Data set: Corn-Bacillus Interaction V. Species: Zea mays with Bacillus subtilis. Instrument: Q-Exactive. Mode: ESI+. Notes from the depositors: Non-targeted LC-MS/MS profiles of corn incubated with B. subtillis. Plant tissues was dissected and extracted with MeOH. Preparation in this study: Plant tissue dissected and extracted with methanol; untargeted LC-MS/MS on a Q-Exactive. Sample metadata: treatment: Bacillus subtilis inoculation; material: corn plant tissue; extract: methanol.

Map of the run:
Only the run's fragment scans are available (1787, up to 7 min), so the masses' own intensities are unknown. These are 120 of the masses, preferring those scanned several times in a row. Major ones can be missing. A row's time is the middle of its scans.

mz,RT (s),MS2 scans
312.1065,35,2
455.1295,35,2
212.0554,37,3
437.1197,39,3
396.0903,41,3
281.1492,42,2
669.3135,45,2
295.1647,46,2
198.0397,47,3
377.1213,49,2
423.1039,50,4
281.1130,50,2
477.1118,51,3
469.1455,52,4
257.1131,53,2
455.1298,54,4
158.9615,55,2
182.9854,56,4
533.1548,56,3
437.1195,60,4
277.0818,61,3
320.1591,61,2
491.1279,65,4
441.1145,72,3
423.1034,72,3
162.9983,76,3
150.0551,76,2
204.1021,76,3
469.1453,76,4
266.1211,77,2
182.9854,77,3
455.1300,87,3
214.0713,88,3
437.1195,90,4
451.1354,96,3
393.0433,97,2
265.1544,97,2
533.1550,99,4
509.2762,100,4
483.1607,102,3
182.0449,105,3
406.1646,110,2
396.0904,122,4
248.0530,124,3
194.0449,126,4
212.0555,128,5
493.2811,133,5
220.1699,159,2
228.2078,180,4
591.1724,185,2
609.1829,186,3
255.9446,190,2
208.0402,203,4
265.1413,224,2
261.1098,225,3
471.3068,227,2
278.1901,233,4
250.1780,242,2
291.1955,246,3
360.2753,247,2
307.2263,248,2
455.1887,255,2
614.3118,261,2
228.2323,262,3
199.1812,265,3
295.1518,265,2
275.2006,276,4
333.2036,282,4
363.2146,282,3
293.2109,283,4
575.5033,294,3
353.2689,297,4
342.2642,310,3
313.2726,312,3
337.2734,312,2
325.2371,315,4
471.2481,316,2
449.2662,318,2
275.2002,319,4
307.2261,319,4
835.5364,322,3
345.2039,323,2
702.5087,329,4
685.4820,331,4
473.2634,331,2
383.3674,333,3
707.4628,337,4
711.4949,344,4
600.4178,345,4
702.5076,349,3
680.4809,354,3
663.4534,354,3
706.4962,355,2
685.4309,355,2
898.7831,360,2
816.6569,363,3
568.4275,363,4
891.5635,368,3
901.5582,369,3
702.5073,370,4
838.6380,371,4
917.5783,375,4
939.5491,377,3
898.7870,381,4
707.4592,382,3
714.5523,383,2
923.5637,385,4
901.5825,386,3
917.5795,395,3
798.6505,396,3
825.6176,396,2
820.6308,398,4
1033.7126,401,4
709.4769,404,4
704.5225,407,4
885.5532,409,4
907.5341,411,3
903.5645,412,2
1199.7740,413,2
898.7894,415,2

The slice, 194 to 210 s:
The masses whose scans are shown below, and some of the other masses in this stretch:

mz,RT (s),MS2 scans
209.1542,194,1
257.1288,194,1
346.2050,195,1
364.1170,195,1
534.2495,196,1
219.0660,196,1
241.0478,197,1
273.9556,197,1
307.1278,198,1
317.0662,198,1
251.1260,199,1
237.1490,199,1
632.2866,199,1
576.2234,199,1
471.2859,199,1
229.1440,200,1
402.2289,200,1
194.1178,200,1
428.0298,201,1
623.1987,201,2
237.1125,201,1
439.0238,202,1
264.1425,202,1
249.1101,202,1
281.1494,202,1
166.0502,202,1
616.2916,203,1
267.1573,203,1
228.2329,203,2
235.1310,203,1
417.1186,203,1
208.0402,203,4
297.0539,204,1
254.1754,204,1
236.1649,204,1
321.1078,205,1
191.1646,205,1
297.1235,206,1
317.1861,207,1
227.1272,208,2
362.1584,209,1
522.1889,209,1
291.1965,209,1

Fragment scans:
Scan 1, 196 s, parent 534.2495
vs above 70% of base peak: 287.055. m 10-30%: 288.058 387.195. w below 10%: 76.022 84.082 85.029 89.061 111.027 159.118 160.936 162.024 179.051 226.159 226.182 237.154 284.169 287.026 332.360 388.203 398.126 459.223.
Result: Likely formula C23H39N3O9S ([M+H]+, ion C23H40N3O9S+). Class: Carboxylic acids and derivatives. This scan alone may not settle the call.
Assigned peaks:
387.195 = C18H31N2O5S+

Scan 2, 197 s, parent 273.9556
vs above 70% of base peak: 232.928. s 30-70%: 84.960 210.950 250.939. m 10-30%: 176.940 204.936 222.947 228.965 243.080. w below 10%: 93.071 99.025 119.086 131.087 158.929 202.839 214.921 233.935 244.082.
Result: Likely inorganic or metal-containing ion.

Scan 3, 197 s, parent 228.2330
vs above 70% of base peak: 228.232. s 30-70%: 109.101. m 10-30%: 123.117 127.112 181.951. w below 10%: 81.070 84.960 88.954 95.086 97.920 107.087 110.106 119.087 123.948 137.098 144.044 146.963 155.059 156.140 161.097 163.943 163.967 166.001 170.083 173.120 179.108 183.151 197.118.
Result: Best ion formula, uncertain: C14H30NO+.
Assigned peaks:
228.232 = precursor
127.112 = C8H15O+
123.117 = C9H15+
109.101 = C8H13+
95.086 = C7H11+
81.070 = C6H9+

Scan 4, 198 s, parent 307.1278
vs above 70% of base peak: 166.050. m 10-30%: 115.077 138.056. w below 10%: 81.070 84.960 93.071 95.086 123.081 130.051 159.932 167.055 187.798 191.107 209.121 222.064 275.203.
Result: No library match. Candidate ion formulas, none certain: C15H19N2O5+, score 0.10. Small ions: 95.086 C7H11+, 93.071 C7H9+, 81.070 C6H9+.

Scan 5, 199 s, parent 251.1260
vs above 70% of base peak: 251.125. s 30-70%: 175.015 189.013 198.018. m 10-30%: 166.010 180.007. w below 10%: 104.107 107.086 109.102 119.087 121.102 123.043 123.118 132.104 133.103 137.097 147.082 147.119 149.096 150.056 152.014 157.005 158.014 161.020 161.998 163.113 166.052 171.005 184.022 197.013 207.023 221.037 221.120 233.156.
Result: Composition C12H20NaO4+; not identified further. This ion alone may not settle the call. Some main peaks are unassigned, so the spectrum may be mixed.

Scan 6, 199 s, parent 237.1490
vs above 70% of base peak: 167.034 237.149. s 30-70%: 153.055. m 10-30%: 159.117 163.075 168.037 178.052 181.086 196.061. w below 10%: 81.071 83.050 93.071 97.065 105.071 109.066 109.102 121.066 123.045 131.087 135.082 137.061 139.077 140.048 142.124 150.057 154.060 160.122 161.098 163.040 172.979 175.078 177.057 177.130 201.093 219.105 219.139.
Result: Likely formula C14H20O3 ([M+H]+, ion C14H21O3+).

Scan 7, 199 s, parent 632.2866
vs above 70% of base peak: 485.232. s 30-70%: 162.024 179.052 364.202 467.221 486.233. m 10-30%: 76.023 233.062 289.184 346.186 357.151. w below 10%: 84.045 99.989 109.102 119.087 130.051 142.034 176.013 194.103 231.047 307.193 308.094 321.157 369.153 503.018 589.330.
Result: Likely formula C28H45N3O11S ([M+H]+, ion C28H46N3O11S+). Class: Carboxylic acids and derivatives. This scan alone may not settle the call.
Assigned peaks:
485.232 = C23H37N2O7S+
369.153 = C18H25O8+
357.151 = C12H25N2O10+
346.186 = C16H28NO7+
289.184 = C15H29O3S+
233.062 = C4H13N2O9+
194.103 = C7H16NO5+
162.024 = C8H6N2S+•
142.034 = C2H8NO6+
109.102 = C8H13+
84.045 = C4H6NO+

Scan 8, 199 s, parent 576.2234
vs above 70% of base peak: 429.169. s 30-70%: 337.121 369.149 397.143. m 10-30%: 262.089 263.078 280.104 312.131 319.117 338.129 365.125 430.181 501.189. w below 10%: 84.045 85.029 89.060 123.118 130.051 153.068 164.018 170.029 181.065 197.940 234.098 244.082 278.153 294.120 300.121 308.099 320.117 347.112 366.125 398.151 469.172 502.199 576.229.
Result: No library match. No confident formula. Small ions: 89.060 C4H9O2+, 84.045 C4H6NO+.

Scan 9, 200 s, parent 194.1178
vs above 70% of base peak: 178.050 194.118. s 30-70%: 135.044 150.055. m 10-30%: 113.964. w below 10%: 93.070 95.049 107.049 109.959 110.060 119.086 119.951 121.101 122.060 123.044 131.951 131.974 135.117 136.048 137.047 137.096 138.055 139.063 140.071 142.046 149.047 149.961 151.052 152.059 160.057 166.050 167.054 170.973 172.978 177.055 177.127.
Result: Likely formula C11H15NO2 ([M+H]+, ion C11H16NO2+).

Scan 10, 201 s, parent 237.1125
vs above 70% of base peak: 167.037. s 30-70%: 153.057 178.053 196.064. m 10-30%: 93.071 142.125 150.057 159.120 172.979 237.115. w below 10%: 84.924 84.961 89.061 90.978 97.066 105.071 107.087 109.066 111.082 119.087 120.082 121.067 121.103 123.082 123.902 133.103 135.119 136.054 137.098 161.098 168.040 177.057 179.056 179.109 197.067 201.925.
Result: Best ion formula, uncertain: C13H17O4+. Possibly formed in the source. Some main peaks are unassigned, so the spectrum may be mixed.

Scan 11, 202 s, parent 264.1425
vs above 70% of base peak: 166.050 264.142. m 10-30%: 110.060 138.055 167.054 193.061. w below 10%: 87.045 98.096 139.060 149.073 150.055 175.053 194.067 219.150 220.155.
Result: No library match. No confident formula. Small ions: 110.060 C6H8NO+, 98.096 C6H12N+.

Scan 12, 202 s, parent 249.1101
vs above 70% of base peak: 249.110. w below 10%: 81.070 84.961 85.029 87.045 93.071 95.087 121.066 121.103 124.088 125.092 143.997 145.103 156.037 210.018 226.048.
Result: Best ion formula, uncertain: C12H18NaO4+. This scan alone may not settle the call.

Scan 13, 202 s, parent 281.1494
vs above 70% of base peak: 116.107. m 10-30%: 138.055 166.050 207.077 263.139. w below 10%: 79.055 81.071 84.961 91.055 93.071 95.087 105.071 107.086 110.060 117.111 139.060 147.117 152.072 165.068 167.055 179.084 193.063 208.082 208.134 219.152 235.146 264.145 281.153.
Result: Likely formula C14H20N2O4 ([M+H]+, ion C14H21N2O4+).
Assigned peaks:
281.153 = precursor
263.139 = C14H19N2O3+
208.134 = C12H18NO2+
207.077 = C10H11N2O3+
166.050 = C8H8NO3+
138.055 = C7H8NO2+
116.107 = C6H14NO+
110.060 = C6H8NO+
79.055 = C6H7+

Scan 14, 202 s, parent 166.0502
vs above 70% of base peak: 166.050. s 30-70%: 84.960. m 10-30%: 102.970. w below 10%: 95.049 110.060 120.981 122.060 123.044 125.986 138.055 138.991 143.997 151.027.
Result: Best ion formula, uncertain: C8H8NO3+. Possibly formed in the source.

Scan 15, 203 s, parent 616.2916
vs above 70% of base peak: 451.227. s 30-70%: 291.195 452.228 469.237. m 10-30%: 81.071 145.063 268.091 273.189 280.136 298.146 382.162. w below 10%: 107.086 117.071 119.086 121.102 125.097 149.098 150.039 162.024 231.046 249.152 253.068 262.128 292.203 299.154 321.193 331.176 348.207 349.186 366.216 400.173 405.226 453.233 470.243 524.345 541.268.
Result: Best ion formula, uncertain: C28H46N3O10S+. This ion alone may not settle the call.
Assigned peaks:
469.237 = C23H37N2O6S+
349.186 = C16H29O8+
298.146 = C15H24NO3S+
292.203 = C16H26N3O2+
291.195 = C18H27O3+
280.136 = C15H22NO2S+
273.189 = C15H29O2S+
231.046 = C4H11N2O9+
150.039 = C4H8NO5+
145.063 = C8H7N3+•
119.086 = C9H11+
81.071 = C6H9+

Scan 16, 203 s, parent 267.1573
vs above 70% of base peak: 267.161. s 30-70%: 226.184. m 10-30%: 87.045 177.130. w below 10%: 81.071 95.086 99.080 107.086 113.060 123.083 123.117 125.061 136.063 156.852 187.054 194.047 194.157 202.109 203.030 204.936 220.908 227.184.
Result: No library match. No confident formula. Small ions: 123.117 C9H15+, 113.060 C6H9O2+, 95.086 C7H11+, 87.045 C4H7O2+, 81.071 C6H9+.

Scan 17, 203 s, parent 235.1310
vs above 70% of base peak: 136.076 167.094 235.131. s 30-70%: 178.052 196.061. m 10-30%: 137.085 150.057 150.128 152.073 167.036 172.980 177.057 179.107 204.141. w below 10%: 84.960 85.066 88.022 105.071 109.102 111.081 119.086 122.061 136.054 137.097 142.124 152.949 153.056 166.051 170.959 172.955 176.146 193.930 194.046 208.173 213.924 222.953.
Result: Best ion formula, uncertain: C12H20NaO3+. This ion alone may not settle the call. Some main peaks are unassigned, so the spectrum may be mixed.

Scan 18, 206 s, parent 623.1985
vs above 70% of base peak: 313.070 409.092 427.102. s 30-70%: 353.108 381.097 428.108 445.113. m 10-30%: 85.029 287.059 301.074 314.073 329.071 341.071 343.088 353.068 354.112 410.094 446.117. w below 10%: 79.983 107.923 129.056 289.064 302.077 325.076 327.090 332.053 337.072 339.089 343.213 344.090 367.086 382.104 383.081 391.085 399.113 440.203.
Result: Likely formula C29H34O15 ([M+H]+, ion C29H35O15+).
Assigned peaks:
445.113 = C22H21O10+
427.102 = C22H19O9+
399.113 = C14H23O13+
381.097 = C21H17O7+
367.086 = C13H19O12+
353.108 = C13H21O11+
343.088 = C11H19O12+
341.071 = C11H17O12+
337.072 = C19H13O6+
329.071 = C10H17O12+
325.076 = C11H17O11+
313.070 = C17H13O6+
85.029 = C4H5O2+

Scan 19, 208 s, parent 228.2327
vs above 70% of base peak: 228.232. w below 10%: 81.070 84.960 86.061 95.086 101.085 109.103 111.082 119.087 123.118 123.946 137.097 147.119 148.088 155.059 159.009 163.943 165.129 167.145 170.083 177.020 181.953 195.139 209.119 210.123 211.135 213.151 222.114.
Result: Best ion formula, uncertain: C14H30NO+.

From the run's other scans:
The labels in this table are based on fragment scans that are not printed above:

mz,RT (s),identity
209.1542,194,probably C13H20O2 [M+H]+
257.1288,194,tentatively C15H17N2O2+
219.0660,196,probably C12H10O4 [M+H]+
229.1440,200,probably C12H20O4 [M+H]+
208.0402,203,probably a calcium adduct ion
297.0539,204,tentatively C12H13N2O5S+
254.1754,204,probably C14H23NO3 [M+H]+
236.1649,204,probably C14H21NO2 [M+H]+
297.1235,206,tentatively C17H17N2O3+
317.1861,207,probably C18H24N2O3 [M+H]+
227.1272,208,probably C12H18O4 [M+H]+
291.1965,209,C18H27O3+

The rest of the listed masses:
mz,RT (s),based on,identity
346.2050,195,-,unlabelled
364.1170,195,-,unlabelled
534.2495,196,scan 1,probably C23H39N3O9S [M+H]+
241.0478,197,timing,probably [M+Na]+ of the molecule that gives 219.0660 (C12H10O4)
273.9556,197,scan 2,probably an inorganic or metal-containing ion
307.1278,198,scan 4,unlabelled
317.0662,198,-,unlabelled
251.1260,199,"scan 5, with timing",probably [M+Na]+ of the molecule that gives 229.1440 (C12H20O4)
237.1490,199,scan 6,probably C14H20O3 [M+H]+
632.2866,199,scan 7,probably C28H45N3O11S [M+H]+
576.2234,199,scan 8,unlabelled
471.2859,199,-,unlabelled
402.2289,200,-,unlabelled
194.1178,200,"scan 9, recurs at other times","probably C11H15NO2 [M+H]+ (perhaps background, or a peak's tail)"
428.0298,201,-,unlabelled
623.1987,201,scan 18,probably C29H34O15 [M+H]+
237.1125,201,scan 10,tentatively C13H17O4+ (the spectrum may be mixed)
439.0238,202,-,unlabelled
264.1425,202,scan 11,unlabelled
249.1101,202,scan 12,tentatively C12H18NaO4+
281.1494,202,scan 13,probably C14H20N2O4 [M+H]+
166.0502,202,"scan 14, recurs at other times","tentatively C8H8NO3+ (perhaps background, or a peak's tail)"
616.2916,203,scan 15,tentatively C28H46N3O10S+
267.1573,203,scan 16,unlabelled
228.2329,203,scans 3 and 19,tentatively C14H30NO+
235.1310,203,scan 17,tentatively C12H20NaO3+ (the spectrum may be mixed)
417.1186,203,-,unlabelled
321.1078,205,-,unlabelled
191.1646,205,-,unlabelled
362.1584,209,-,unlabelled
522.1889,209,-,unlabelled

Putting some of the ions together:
- At 196 s, 2 masses probably come from one molecule, C12H10O4: 219.0660 [M+H]+ and 241.0478 [M+Na]+.
- At 200 s, 2 masses probably come from one molecule, C12H20O4: 229.1440 [M+H]+ and 251.1260 [M+Na]+.